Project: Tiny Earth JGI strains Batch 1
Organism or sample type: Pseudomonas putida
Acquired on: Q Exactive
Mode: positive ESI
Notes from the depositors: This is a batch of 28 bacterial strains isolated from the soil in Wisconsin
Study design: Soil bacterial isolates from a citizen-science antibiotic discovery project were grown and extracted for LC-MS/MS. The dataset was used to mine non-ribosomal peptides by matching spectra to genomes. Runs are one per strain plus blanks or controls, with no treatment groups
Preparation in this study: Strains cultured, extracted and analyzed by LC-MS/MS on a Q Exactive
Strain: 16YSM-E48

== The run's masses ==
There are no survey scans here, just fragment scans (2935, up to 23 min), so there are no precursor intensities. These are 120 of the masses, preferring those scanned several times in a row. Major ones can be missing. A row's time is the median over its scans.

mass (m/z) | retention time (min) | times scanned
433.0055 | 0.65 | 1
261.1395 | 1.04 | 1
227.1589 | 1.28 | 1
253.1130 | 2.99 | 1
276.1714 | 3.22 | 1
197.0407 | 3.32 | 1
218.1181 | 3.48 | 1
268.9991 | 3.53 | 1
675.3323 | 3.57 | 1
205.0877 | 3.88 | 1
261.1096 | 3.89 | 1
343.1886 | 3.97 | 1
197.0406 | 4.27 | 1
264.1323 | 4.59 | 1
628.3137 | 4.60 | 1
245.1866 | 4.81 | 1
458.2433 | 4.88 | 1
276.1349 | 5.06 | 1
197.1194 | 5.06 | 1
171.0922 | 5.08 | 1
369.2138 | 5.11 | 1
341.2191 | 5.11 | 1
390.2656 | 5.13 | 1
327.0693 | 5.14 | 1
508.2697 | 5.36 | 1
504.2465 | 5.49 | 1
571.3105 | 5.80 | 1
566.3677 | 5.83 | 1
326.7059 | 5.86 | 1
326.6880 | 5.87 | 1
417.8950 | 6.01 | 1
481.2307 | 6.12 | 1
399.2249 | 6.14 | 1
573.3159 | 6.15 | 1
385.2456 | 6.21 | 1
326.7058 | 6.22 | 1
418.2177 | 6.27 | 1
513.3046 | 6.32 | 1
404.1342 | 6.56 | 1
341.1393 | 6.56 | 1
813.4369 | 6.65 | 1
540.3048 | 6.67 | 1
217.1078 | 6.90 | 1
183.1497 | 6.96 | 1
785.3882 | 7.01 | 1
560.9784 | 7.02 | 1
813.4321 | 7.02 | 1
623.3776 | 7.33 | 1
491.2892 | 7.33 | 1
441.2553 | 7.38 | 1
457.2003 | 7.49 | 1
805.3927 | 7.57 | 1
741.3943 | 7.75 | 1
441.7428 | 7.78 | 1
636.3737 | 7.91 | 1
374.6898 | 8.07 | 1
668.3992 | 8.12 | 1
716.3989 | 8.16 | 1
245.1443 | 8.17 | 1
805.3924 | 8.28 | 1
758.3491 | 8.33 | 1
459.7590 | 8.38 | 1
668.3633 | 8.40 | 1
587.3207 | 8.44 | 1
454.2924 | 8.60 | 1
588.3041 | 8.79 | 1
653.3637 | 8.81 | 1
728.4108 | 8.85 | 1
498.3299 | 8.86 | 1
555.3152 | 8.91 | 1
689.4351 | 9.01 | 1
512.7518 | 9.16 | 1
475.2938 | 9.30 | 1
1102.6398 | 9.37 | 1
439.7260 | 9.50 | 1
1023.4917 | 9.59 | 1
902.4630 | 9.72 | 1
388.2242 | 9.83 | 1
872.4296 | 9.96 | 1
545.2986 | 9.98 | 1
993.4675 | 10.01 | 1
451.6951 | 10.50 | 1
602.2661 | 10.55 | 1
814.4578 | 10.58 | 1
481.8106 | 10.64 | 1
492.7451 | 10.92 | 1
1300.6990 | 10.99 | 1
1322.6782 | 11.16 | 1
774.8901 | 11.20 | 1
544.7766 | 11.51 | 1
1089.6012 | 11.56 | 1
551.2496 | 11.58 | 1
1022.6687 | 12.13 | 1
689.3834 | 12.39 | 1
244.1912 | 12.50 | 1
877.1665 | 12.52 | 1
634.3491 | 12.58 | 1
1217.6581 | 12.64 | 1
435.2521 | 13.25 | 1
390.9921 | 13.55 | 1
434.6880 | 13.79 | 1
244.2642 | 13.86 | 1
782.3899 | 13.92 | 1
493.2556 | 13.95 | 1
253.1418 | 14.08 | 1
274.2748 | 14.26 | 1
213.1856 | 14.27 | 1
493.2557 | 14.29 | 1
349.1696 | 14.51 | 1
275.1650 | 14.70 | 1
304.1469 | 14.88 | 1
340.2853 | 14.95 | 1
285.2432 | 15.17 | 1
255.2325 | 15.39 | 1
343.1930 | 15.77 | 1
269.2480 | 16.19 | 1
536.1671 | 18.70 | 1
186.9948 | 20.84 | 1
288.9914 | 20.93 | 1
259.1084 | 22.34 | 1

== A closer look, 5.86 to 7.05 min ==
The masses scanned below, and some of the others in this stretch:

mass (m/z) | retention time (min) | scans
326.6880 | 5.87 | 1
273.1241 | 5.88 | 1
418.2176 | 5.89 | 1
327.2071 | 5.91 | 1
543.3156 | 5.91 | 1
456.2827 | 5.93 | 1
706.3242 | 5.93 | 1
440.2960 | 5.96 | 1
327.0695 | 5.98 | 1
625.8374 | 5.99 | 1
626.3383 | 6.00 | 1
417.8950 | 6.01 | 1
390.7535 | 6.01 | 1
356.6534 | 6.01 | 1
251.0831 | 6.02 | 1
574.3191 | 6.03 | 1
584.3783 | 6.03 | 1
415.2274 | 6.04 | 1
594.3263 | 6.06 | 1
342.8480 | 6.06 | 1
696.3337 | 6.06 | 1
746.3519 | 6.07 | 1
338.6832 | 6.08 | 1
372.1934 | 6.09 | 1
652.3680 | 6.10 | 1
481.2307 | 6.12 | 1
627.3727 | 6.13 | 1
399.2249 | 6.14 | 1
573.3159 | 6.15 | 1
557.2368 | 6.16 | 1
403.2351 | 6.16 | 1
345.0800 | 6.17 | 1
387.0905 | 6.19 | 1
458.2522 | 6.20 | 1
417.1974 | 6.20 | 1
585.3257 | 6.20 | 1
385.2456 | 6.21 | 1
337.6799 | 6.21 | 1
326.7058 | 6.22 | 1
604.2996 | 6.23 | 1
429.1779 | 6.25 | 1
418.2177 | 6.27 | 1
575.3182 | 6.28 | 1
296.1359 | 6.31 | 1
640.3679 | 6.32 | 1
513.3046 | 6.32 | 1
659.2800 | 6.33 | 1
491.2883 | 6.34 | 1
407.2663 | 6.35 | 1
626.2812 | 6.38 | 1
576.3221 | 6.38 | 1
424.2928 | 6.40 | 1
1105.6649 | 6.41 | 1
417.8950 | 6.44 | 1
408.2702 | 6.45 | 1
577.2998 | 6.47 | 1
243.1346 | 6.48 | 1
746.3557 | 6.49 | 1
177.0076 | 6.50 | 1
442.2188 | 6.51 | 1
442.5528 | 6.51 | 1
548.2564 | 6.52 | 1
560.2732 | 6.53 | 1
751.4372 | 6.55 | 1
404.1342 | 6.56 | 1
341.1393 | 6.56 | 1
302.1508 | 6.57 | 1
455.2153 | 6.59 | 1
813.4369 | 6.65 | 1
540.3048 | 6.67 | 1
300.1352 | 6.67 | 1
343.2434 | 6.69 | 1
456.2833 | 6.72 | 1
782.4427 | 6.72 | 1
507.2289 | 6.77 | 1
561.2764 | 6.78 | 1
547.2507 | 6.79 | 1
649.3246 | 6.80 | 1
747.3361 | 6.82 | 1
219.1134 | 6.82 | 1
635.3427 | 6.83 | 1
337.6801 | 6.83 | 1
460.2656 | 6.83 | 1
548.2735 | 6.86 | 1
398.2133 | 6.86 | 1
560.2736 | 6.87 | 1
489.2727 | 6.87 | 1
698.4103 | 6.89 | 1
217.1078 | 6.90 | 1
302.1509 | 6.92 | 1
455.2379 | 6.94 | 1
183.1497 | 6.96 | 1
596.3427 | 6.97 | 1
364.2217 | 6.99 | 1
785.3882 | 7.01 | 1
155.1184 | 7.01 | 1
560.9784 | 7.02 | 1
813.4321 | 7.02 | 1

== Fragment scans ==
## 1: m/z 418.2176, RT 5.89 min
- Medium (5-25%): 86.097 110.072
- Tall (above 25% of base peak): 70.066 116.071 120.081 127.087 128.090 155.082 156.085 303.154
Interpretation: C21H29N4O5+; most likely C21H28N4O5 as [M+H]+. No structure assigned. (p = 0.92) Class: Polypeptides. What was isolated is the M+1 isotope of that ion.

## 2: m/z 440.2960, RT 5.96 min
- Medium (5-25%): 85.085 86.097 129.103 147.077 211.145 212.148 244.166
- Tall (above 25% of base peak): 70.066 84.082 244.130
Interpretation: C22H39N4O5+; most likely C22H38N4O5 as [M+H]+. No structure assigned. What was isolated is the M+1 isotope of that ion. (p = 0.93)

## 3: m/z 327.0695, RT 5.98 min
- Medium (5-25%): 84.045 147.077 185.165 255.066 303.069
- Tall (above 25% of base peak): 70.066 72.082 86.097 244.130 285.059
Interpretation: Precursor loses C2H2O to 285.059. Low-mass fragments fit 147.077 C5H11N2O3+, 86.097 C5H12N+, 84.045 C4H6NO+.

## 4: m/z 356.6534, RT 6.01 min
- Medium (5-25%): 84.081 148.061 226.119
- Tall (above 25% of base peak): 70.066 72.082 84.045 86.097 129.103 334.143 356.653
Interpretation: Low-mass fragments fit 129.103 C6H13N2O+, 86.097 C5H12N+, 84.081 C5H10N+, 84.045 C4H6NO+.

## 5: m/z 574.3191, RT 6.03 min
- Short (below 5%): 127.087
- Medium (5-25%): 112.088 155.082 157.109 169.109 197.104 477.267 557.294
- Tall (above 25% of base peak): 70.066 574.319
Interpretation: C27H41N8O6+; most likely C27H40N8O6 as [M+H]+. No structure assigned. What was isolated is the M+1 isotope of that ion. (p = 0.74)

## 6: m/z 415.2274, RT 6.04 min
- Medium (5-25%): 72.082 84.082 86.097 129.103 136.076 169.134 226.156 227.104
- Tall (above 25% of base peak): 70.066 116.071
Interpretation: Low-mass fragments fit 169.134 C9H17N2O+, 136.076 C8H10NO+, 129.103 C6H13N2O+, 116.071 C5H10NO2+, 86.097 C5H12N+, 84.082 C5H10N+.

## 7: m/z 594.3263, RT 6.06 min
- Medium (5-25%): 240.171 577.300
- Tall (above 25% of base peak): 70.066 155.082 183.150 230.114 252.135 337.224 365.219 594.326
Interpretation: Tentatively CCC(C)C(NC(=O)C1CCCN1C(=O)CNC(=O)C1CCCN1)C(=O)N1CCCC1C(=O)NC(CC(N)=O)C(=O)O or a related isomer (C27H43N7O8, [M+H]+). (p = 0.55).
Peak formulas, by exact mass: m/z 70.066 C4H8N+ | m/z 155.082 C7H11N2O2+ | m/z 183.150 C10H19N2O+ | m/z 230.114 C9H16N3O4+ | m/z 240.171 C12H22N3O2+ | m/z 252.135 C12H18N3O3+ | m/z 577.300 C27H41N6O8+ loss of NH3 | m/z 594.326 C27H44N7O8+ precursor

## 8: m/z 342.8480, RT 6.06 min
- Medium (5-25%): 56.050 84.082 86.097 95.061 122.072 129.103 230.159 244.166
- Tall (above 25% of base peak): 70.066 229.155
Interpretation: Low-mass fragments fit 129.103 C6H13N2O+, 122.072 C6H8N3+, 95.061 C5H7N2+, 86.097 C5H12N+, 84.082 C5H10N+.

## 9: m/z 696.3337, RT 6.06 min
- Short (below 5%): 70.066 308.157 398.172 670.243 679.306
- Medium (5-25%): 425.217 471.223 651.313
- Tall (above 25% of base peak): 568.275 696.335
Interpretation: Tentatively CC(N)C(=O)NC(C(=O)N1CCCC1C(=O)NC(Cc1ccc(O)cc1)C(=O)N1CCCC1C(=O)NC(CCC(N)=O)C(=O)O)C(C)C or a related isomer (C32H47N7O9, [M+Na]+). (p = 0.51).
Candidates for C32H47N7O9 [M+Na]+, with the chance of each: CC(N)C(=O)NC(C(=O)N1CCCC1C(=O)NC(Cc1ccc(O)cc1)C(=O)N1CCCC1C(=O)NC(CCC(N)=O)C(=O)O)C(C)C (0.43) | CC(=O)NCCCCC(N)C(=O)N1CCCC1C(=O)NC(Cc1ccc(O)cc1)C(=O)N1CCCC1C(=O)NC(CCC(N)=O)C(=O)O (in silico) (0.05) | other (0.52)
Peak formulas, by exact mass: m/z 70.066 C4H8N+ | m/z 308.157 C10H22N5O6+ | m/z 471.223 C22H32N4NaO6+ | m/z 651.313 C31H44N6NaO8+ loss of CH3NO | m/z 696.335 C32H47N7NaO9+ precursor

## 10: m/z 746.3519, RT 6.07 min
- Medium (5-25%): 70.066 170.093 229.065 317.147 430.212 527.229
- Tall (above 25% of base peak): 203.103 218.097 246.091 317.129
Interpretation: Ion formula probably C30H52N9O11S+. (p = 0.64).
Peak formulas, by exact mass: m/z 70.066 C4H8N+ | m/z 170.093 C7H12N3O2+ | m/z 203.103 C8H15N2O4+ | m/z 317.147 C12H21N4O6+ | m/z 430.212 C17H36NO9S+

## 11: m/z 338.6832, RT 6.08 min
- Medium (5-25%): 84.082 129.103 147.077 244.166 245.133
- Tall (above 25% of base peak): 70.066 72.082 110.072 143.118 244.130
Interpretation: Low-mass fragments fit 129.103 C6H13N2O+, 110.072 C5H8N3+, 84.082 C5H10N+.

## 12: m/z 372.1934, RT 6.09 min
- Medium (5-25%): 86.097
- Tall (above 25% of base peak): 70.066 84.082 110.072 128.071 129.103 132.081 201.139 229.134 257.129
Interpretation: C20H26N3O4+; most likely C20H25N3O4 as [M+H]+. No structure assigned. (p = 0.82). Class: Carboxylic acids and derivatives.
Candidates for C20H25N3O4 [M+H]+, with the chance of each: O=C(O)C1CCCN1C(=O)C(Cc1ccccc1)N1CN2CCCC2C1=O (in silico) (0.10) | other (0.90)
Peak formulas, by exact mass: m/z 70.066 C4H8N+ | m/z 84.082 C5H10N+ | m/z 86.097 C5H12N+ | m/z 110.072 C5H8N3+ | m/z 128.071 C6H10NO2+ | m/z 129.103 C6H13N2O+ | m/z 132.081 C9H10N+ | m/z 201.139 C13H17N2+ loss of C7H9NO4 | m/z 229.134 C14H17N2O+ loss of C6H9NO3 | m/z 257.129 C15H17N2O2+ loss of C5H9NO2

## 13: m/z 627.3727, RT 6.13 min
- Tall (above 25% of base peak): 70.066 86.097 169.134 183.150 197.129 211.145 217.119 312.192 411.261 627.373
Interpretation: Tentatively CCC(C)C(NC(=O)C1CCCN1C(=O)C(N)C(C)C)C(=O)NC(C(=O)N1CCCC1C(=O)NC(C(=O)O)C(C)O)C(C)O or a related isomer (C29H50N6O9, [M+H]+). (p = 0.52). Class: Polypeptides.
Candidates for C29H50N6O9 [M+H]+, with the chance of each: CCC(C)C(NC(=O)C1CCCN1C(=O)C(N)C(C)C)C(=O)NC(C(=O)N1CCCC1C(=O)NC(C(=O)O)C(C)O)C(C)O (0.12) | CC(C)CC(NC(=O)C1CCCN1C(=O)C(N)C(C)C)C(=O)NC(C(=O)N1CCCC1C(=O)NC(C(=O)O)C(C)O)C(C)O (in silico) (0.03) | other (0.85)
Peak formulas, by exact mass: m/z 70.066 C4H8N+ | m/z 86.097 C5H12N+ | m/z 169.134 C9H17N2O+ | m/z 183.150 C10H19N2O+ | m/z 197.129 C10H17N2O2+ | m/z 211.145 C11H19N2O2+ | m/z 217.119 C9H17N2O4+ | m/z 312.192 C15H26N3O4+ | m/z 627.373 C29H51N6O9+ precursor

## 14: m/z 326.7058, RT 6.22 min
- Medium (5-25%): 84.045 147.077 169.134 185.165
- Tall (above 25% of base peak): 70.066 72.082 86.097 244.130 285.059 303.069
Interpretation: Low-mass fragments fit 86.097 C5H12N+, 84.045 C4H6NO+.

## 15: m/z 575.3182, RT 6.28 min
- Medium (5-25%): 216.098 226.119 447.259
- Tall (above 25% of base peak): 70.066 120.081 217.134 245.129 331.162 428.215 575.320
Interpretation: C26H44N6NaO7+; most likely C26H44N6O7 as [M+Na]+. No structure assigned. A better scan would help confirm this. (p = 0.91).
Candidates for C26H44N6O7 [M+Na]+, with the chance of each: CC(C)CC(N)C(=O)N1CCCC1C(=O)NC(C(=O)N1CCCC1C(=O)NC(CCC(N)=O)C(=O)O)C(C)C (0.27) | CCC(C)C(N)C(=O)N1CCCC1C(=O)NC(C(=O)N1CCCC1C(=O)NC(CCC(N)=O)C(=O)O)C(C)C (in silico) (0.05) | other (0.68)
Peak formulas, by exact mass: m/z 70.066 C4H8N+ | m/z 120.081 C8H10N+ | m/z 216.098 C8H14N3O4+ | m/z 217.134 C13H17N2O+ | m/z 226.119 C10H16N3O3+ | m/z 245.129 C14H17N2O2+ | m/z 331.162 C13H23N4O6+ | m/z 428.215 C18H30N5O7+ loss of C8H14NNa | m/z 575.320 C26H44N6NaO7+ precursor

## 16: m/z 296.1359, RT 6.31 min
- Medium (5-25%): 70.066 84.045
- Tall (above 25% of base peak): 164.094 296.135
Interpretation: [M+H]+ of C12H17N5O4; best candidate, uncertain: N6,N6-Dimethyladenosine, CN(C)c1ncnc2c1ncn2C1OC(CO)C(O)C1O. (p = 0.57). Class: Purine nucleosides.
Candidates for C12H17N5O4 [M+H]+, with the chance of each: N6,N6-Dimethyladenosine, CN(C)c1ncnc2c1ncn2C1OC(CO)C(O)C1O (0.57) | other (0.43)
Peak formulas, by exact mass: m/z 70.066 C4H8N+ | m/z 84.045 C4H6NO+ | m/z 164.094 C7H10N5+ loss of C5H8O4 | m/z 296.135 C12H18N5O4+ precursor

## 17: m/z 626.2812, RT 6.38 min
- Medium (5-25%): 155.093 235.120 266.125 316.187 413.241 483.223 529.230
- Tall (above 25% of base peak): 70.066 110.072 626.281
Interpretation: Ion formula probably C29H41N5NaO9+. A better scan would help confirm this. (p = 0.78).
Candidates for C29H41N5O9 [M+Na]+, with the chance of each: beta-casochemotide-1, CC(C)C(NC(=O)C1CCCN1C(=O)C(N)Cc1ccc(O)cc1)C(=O)NC(CCC(=O)O)C(=O)N1CCCC1C(=O)O (0.12) | other (0.88)
Peak formulas, by exact mass: m/z 70.066 C4H8N+ | m/z 110.072 C5H8N3+ | m/z 155.093 C6H11N4O+ | m/z 235.120 C11H15N4O2+ | m/z 316.187 C14H26N3O5+ | m/z 413.241 C19H33N4O6+ | m/z 483.223 C23H32N4NaO6+ loss of C6H9NO3 | m/z 529.230 C24H34N4NaO8+ loss of C5H7NO | m/z 626.281 C29H41N5NaO9+ precursor

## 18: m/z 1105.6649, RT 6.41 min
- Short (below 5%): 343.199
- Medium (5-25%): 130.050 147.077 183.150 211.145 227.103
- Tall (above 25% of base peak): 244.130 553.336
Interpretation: The ion is C52H89N12O14+. (p = 0.94).
Peak formulas, by exact mass: m/z 130.050 C5H8NO3+ | m/z 147.077 C5H11N2O3+ | m/z 183.150 C10H19N2O+ | m/z 211.145 C11H19N2O2+ | m/z 227.103 C10H15N2O4+ | m/z 244.130 C10H18N3O4+ | m/z 343.199 C15H27N4O5+

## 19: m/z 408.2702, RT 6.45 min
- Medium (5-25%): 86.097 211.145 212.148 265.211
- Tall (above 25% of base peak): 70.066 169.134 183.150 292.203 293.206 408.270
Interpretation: Low-mass fragments fit 169.134 C9H17N2O+, 86.097 C5H12N+.

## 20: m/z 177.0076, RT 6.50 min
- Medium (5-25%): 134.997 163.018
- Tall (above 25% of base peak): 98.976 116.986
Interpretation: Reads as calcium adduct ion (CaC4H9O5+). (p = 0.91)

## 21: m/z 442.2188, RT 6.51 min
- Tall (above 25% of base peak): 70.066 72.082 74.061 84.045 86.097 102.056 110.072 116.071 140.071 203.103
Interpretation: Low-mass fragments fit 140.071 C7H10NO2+, 116.071 C5H10NO2+, 110.072 C5H8N3+, 102.056 C4H8NO2+, 86.097 C5H12N+, 84.045 C4H6NO+.

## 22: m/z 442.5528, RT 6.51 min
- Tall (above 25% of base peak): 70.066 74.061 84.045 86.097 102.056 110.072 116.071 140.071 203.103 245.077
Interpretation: Low-mass fragments fit 140.071 C7H10NO2+, 116.071 C5H10NO2+, 110.072 C5H8N3+, 102.056 C4H8NO2+, 86.097 C5H12N+, 84.045 C4H6NO+.

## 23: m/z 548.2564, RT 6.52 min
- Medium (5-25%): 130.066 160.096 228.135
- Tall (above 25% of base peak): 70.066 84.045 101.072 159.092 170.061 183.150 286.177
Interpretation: Low-mass fragments fit 159.092 C10H11N2+, 130.066 C9H8N+, 101.072 C4H9N2O+, 84.045 C4H6NO+.

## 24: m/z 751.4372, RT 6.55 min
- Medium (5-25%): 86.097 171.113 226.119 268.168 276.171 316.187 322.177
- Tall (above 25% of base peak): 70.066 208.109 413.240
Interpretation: C35H59N8O10+; most likely C35H58N8O10 as [M+H]+. No structure assigned. (p = 0.89). Class: Polypeptides.
Peak formulas, by exact mass: m/z 70.066 C4H8N+ | m/z 86.097 C5H12N+ | m/z 171.113 C8H15N2O2+ | m/z 208.109 C10H14N3O2+ | m/z 226.119 C10H16N3O3+ | m/z 276.171 C15H22N3O2+ | m/z 316.187 C12H24N6O4+• | m/z 322.177 C16H24N3O4+

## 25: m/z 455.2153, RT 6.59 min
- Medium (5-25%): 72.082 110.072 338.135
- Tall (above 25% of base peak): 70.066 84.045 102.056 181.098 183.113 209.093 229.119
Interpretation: C20H31N4O8+; most likely C20H30N4O8 as [M+H]+. No structure assigned. (p = 0.86). Class: Polypeptides.
Candidates for C20H32N4O9 [M+H-H2O]+, with the chance of each: CC(C)C(NC(=O)C(CCC(=O)O)NC(=O)C1CCCN1C(=O)C(N)CCC(=O)O)C(=O)O (in silico) (0.10) | other (0.90)
Peak formulas, by exact mass: m/z 70.066 C4H8N+ | m/z 72.082 C4H10N+ | m/z 84.045 C4H6NO+ | m/z 102.056 C4H8NO2+ | m/z 110.072 C5H8N3+ | m/z 181.098 C9H13N2O2+ | m/z 183.113 C9H15N2O2+ | m/z 209.093 C10H13N2O3+ | m/z 229.119 C10H17N2O4+ | m/z 338.135 C15H20N3O6+ loss of C5H11NO2

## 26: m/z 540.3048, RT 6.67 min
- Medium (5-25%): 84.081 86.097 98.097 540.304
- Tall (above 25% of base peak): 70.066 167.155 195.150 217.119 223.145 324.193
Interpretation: Ion formula probably C25H42N5O8+. This ion alone may not settle the call. (p = 0.51).
Peak formulas, by exact mass: m/z 70.066 C4H8N+ | m/z 84.081 C5H10N+ | m/z 86.097 C5H12N+ | m/z 98.097 C6H12N+ | m/z 167.155 C10H19N2+ | m/z 195.150 C11H19N2O+ | m/z 217.119 C9H17N2O4+ | m/z 223.145 C12H19N2O2+ | m/z 324.193 C16H26N3O4+ | m/z 540.304 C25H42N5O8+ precursor

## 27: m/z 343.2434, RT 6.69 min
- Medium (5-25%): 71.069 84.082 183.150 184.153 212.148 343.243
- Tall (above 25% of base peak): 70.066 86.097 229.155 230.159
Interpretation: [M+H]+ of C17H31N3O4; probably diprotin A, CCC(C)C(N)C(=O)N1CCCC1C(=O)NC(C(=O)O)C(C)CC or a near isomer. (p = 0.90) Class: Carboxylic acids and derivatives. What was isolated is the M+1 isotope of that ion.

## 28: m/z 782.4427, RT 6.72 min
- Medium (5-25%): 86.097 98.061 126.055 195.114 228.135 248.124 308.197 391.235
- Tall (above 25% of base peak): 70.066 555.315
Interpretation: Tentatively CCC(C)C(NC(=O)C(N)CC(N)=O)C(=O)N1CCCC1C(=O)N1CCCC1C(=O)NC(CC(C)C)C(=O)NC(C(=O)NC(CCC(N)=O)C(=O)O)C(C)O or a related isomer (C35H59N9O11, [M+H]+). (p = 0.52). Class: Polypeptides.
Peak formulas, by exact mass: m/z 70.066 C4H8N+ | m/z 86.097 C5H12N+ | m/z 98.061 C5H8NO+ | m/z 126.055 C6H8NO2+ | m/z 195.114 C10H15N2O2+ | m/z 228.135 C10H18N3O3+ | m/z 248.124 C9H18N3O5+ | m/z 308.197 C16H26N3O3+ | m/z 555.315 C25H43N6O8+

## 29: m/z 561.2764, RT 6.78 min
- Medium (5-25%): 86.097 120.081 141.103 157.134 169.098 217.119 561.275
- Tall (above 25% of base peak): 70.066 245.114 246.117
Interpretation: Low-mass fragments fit 169.098 C8H13N2O2+, 157.134 C8H17N2O+, 141.103 C7H13N2O+, 120.081 C8H10N+, 86.097 C5H12N+.

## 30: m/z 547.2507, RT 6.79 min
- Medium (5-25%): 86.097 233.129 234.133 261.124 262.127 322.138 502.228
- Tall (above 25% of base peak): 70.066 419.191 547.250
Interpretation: C23H36N6NaO8+; most likely C23H36N6O8 as [M+Na]+. No structure assigned. A better scan would help confirm this. (p = 0.85).
Peak formulas, by exact mass: m/z 70.066 C4H8N+ | m/z 86.097 C5H12N+ | m/z 233.129 C13H17N2O2+ | m/z 234.133 C9H17N5NaO+ | m/z 261.124 C14H17N2O3+ | m/z 262.127 C9H21NNaO6+ | m/z 322.138 C13H21N3NaO5+ | m/z 502.228 C22H33N5NaO7+ loss of CH3NO | m/z 547.250 C23H36N6NaO8+ precursor

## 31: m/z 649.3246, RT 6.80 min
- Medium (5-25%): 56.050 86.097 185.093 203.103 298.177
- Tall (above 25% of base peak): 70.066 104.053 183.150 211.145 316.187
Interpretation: C27H49N6O10S+; most likely C27H48N6O10S as [M+H]+. No structure assigned. (p = 0.86). Class: Carboxylic acids and derivatives.
Peak formulas, by exact mass: m/z 56.050 C3H6N+ | m/z 70.066 C4H8N+ | m/z 86.097 C5H12N+ | m/z 104.053 C4H10NS+ | m/z 183.150 C10H19N2O+ | m/z 185.093 C8H13N2O3+ | m/z 203.103 C8H15N2O4+ | m/z 211.145 C11H19N2O2+ | m/z 298.177 C14H24N3O4+ | m/z 316.187 C14H26N3O5+

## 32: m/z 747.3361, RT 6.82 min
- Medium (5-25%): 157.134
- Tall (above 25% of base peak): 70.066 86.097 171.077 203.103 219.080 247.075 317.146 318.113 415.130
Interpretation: C30H51N8O12S+; most likely C30H50N8O12S as [M+H]+. No structure assigned. A better scan would help confirm this. (p = 0.75).
Peak formulas, by exact mass: m/z 70.066 C4H8N+ | m/z 86.097 C5H12N+ | m/z 157.134 C8H17N2O+ | m/z 171.077 C7H11N2O3+ | m/z 203.103 C8H15N2O4+ | m/z 415.130 C16H23N4O7S+

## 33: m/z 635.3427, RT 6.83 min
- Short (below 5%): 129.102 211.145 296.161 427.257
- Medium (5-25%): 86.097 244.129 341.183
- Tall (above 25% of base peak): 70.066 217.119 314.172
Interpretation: C30H47N6O9+; most likely C30H46N6O9 as [M+H]+. No structure assigned. (p = 0.77).
Candidates for C30H46N6O9 [M+H]+, with the chance of each: CC(C)CC(NC(=O)C1CCCN1C(=O)C1CCC(=O)N1)C(=O)N1CCCC1C(=O)N1CCCC1C(=O)NC(C(=O)O)C(C)O (in silico) (0.12) | other (0.88)
Peak formulas, by exact mass: m/z 70.066 C4H8N+ | m/z 86.097 C5H12N+ | m/z 129.102 C6H13N2O+ | m/z 211.145 C11H19N2O2+ | m/z 217.119 C9H17N2O4+ | m/z 244.129 C10H18N3O4+ | m/z 296.161 C14H22N3O4+ | m/z 314.172 C14H24N3O5+ | m/z 427.257 C20H35N4O6+

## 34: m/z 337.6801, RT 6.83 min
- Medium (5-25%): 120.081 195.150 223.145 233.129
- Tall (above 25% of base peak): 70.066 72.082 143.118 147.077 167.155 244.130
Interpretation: Low-mass fragments fit 120.081 C8H10N+.

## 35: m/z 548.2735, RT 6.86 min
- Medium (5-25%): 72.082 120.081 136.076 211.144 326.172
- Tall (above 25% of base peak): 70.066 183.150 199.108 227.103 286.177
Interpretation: C26H38N5O8+; most likely C26H37N5O8 as [M+H]+. No structure assigned. (p = 0.93). Class: Polypeptides. A better scan would help confirm this.
Candidates for C26H37N5O8 [M+H]+, with the chance of each: CC(C)C(NC(=O)C(CCC(=O)O)NC(=O)C1CCCN1)C(=O)NC(Cc1ccccc1)C(=O)NCC(=O)O (in silico) (0.14) | other (0.86)
Peak formulas, by exact mass: m/z 70.066 C4H8N+ | m/z 72.082 C4H10N+ | m/z 120.081 C8H10N+ | m/z 136.076 C8H10NO+ | m/z 183.150 C10H19N2O+ | m/z 199.108 C9H15N2O3+ | m/z 211.144 C11H19N2O2+ | m/z 227.103 C10H15N2O4+ | m/z 286.177 C13H24N3O4+ | m/z 326.172 C15H24N3O5+

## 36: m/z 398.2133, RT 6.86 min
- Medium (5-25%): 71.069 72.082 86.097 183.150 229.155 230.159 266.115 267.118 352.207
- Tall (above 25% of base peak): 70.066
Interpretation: C18H29N4O6+; most likely C18H28N4O6 as [M+H]+. No structure assigned. What was isolated is the M+1 isotope of that ion. (p = 0.72)

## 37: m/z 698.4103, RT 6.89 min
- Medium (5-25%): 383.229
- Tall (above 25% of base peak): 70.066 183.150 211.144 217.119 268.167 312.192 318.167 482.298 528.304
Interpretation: C32H56N7O10+; most likely C32H55N7O10 as [M+H]+. No structure assigned. (p = 0.81).
Peak formulas, by exact mass: m/z 70.066 C4H8N+ | m/z 183.150 C10H19N2O+ | m/z 211.144 C11H19N2O2+ | m/z 217.119 C9H17N2O4+ | m/z 268.167 C13H22N3O3+ | m/z 312.192 C15H26N3O4+ | m/z 318.167 C13H24N3O6+ | m/z 528.304 C24H42N5O8+ loss of C8H14N2O2

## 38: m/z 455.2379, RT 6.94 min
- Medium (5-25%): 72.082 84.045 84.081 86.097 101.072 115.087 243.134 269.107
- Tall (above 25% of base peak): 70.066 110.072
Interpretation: Low-mass fragments fit 115.087 C5H11N2O+, 110.072 C5H8N3+, 101.072 C4H9N2O+, 86.097 C5H12N+, 84.081 C5H10N+, 84.045 C4H6NO+.

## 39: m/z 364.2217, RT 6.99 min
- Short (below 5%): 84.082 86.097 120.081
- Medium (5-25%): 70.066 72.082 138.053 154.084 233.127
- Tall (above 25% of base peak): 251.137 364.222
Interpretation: Tentatively diprotin A, CCC(C)C(N)C(=O)N1CCCC1C(=O)NC(C(=O)O)C(C)CC or a related isomer (C17H31N3O4, [M+Na]+). (p = 0.56).
Candidates for C17H31N3O4 [M+Na]+, with the chance of each: diprotin A, CCC(C)C(N)C(=O)N1CCCC1C(=O)NC(C(=O)O)C(C)CC (0.20) | other (0.80)
Peak formulas, by exact mass: m/z 70.066 C4H8N+ | m/z 72.082 C4H10N+ | m/z 84.082 C5H10N+ | m/z 86.097 C5H12N+ | m/z 120.081 C8H10N+ | m/z 138.053 C5H9NNaO2+ | m/z 154.084 C6H13NNaO2+ | m/z 233.127 C11H18N2NaO2+ loss of C6H13NO2 | m/z 251.137 C11H20N2NaO3+ loss of C6H11NO | m/z 364.222 C17H31N3NaO4+ precursor

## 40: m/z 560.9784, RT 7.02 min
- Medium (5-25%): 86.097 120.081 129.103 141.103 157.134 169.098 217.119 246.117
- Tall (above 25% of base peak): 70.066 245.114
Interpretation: Low-mass fragments fit 169.098 C8H13N2O2+, 157.134 C8H17N2O+, 141.103 C7H13N2O+, 129.103 C6H13N2O+, 120.081 C8H10N+, 86.097 C5H12N+.

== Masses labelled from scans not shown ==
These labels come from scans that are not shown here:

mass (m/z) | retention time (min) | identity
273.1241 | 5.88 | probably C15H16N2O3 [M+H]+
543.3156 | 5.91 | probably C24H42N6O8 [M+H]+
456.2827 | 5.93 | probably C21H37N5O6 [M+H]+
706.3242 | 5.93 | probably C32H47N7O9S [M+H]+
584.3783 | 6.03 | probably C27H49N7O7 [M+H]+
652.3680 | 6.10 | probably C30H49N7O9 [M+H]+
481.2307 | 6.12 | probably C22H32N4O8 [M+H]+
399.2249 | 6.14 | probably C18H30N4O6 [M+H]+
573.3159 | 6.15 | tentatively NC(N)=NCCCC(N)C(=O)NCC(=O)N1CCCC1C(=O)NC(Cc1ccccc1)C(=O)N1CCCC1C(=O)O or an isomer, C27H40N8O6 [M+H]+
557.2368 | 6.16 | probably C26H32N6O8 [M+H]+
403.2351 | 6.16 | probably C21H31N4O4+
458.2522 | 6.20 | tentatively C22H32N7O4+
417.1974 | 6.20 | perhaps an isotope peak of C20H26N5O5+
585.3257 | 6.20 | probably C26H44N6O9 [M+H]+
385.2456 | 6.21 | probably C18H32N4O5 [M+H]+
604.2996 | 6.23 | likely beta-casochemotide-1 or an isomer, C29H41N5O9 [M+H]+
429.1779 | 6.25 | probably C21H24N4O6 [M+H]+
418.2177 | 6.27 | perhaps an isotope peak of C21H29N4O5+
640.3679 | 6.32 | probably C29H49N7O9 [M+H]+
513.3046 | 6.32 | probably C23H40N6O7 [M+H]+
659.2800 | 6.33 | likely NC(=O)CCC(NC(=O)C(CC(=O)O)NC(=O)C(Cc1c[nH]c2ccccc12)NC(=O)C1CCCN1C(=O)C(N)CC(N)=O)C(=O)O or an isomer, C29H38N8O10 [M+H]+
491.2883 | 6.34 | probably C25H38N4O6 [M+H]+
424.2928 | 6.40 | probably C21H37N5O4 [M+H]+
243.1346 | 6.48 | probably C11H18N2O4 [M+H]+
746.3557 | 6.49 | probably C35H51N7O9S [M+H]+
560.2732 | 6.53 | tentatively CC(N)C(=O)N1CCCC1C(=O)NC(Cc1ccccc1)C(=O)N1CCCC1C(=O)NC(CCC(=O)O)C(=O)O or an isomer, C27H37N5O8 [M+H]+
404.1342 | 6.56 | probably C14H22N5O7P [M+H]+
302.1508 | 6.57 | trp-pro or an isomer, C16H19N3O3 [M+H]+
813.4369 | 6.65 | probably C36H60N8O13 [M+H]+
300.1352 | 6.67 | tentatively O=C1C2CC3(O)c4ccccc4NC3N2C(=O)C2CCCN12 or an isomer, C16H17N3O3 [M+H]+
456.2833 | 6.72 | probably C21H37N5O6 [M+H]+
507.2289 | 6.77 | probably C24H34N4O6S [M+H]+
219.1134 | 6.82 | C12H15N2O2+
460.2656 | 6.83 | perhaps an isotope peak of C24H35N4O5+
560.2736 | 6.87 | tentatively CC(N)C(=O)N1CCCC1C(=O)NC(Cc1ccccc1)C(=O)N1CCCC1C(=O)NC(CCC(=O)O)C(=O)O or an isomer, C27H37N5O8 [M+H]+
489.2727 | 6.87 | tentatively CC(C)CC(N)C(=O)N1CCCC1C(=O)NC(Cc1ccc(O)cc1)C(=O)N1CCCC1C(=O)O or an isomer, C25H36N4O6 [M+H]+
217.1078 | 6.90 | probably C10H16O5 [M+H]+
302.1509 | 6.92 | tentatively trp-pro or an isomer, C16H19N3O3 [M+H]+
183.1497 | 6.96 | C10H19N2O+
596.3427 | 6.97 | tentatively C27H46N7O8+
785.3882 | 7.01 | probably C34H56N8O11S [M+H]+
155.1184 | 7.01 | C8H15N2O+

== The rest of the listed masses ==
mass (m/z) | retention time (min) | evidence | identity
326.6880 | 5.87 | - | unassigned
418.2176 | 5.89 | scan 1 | perhaps an isotope peak of C21H29N4O5+
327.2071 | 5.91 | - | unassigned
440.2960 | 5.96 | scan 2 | perhaps an isotope peak of C22H39N4O5+
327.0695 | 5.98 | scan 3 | unassigned
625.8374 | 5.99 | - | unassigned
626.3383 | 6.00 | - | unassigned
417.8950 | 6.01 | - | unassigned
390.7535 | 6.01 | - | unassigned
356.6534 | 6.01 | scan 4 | unassigned
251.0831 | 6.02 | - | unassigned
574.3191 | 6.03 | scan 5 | perhaps an isotope peak of C27H41N8O6+
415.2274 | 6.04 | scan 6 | unassigned
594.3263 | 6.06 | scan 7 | tentatively CCC(C)C(NC(=O)C1CCCN1C(=O)CNC(=O)C1CCCN1)C(=O)N1CCCC1C(=O)NC(CC(N)=O)C(=O)O or an isomer, C27H43N7O8 [M+H]+
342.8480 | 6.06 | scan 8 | unassigned
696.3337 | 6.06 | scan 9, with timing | tentatively CC(N)C(=O)NC(C(=O)N1CCCC1C(=O)NC(Cc1ccc(O)cc1)C(=O)N1CCCC1C(=O)NC(CCC(N)=O)C(=O)O)C(C)C or an isomer, C32H47N7O9 [M+Na]+, though it may just be [M+2Na-H]+ of the molecule that gives 652.3680 (C30H49N7O9)
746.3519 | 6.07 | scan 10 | tentatively C30H52N9O11S+
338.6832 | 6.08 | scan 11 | unassigned
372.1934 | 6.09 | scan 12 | probably C20H25N3O4 [M+H]+
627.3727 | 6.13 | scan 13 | tentatively CCC(C)C(NC(=O)C1CCCN1C(=O)C(N)C(C)C)C(=O)NC(C(=O)N1CCCC1C(=O)NC(C(=O)O)C(C)O)C(C)O or an isomer, C29H50N6O9 [M+H]+
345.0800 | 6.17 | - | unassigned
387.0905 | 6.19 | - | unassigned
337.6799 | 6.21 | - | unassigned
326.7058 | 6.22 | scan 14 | unassigned
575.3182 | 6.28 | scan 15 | probably C26H44N6O7 [M+Na]+
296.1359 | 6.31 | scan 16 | tentatively N6,N6-Dimethyladenosine, C12H17N5O4 [M+H]+
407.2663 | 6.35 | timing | probably [M+H-NH3]+ of the molecule that gives 424.2928 (C21H37N5O4)
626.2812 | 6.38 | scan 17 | tentatively C29H41N5NaO9+
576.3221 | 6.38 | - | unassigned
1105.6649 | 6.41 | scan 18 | C52H89N12O14+
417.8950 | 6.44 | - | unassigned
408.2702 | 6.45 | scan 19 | unassigned
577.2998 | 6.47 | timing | probably [M+NH4]+ of the molecule that gives 560.2732 (C27H37N5O8)
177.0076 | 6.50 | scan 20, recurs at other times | probably a calcium adduct ion (perhaps background, or a peak's tail)
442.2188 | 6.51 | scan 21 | unassigned
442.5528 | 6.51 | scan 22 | unassigned
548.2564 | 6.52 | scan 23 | unassigned
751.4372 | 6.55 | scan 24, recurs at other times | probably C35H58N8O10 [M+H]+ (perhaps background, or a peak's tail)
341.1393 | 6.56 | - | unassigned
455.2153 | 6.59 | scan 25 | probably C20H30N4O8 [M+H]+
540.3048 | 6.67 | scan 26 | tentatively C25H42N5O8+
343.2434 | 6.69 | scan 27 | perhaps an isotope peak of C17H32N3O4+
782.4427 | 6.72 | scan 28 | tentatively CCC(C)C(NC(=O)C(N)CC(N)=O)C(=O)N1CCCC1C(=O)N1CCCC1C(=O)NC(CC(C)C)C(=O)NC(C(=O)NC(CCC(N)=O)C(=O)O)C(C)O or an isomer, C35H59N9O11 [M+H]+
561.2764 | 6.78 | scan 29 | unassigned
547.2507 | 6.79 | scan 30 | probably C23H36N6O8 [M+Na]+
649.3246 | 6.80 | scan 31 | probably C27H48N6O10S [M+H]+
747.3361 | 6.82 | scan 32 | probably C30H50N8O12S [M+H]+
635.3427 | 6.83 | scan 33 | probably C30H46N6O9 [M+H]+
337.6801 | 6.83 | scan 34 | unassigned
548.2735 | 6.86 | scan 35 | probably C26H37N5O8 [M+H]+
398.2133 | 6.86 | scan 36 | perhaps an isotope peak of C18H29N4O6+
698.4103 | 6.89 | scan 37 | probably C32H55N7O10 [M+H]+
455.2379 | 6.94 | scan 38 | unassigned
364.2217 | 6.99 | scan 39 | tentatively diprotin A or an isomer, C17H31N3O4 [M+Na]+
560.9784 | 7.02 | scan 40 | unassigned
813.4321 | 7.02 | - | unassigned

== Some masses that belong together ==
- At 6.40 min, 2 masses probably come from one molecule, C21H37N5O4: 424.2928 [M+H]+ and 407.2663 [M+H-NH3]+.
- At 6.53 min, 2 masses probably come from one molecule, tentatively CC(N)C(=O)N1CCCC1C(=O)NC(Cc1ccccc1)C(=O)N1CCCC1C(=O)NC(CCC(=O)O)C(=O)O or an isomer (C27H37N5O8): 560.2732 [M+H]+ and 577.2998 [M+NH4]+.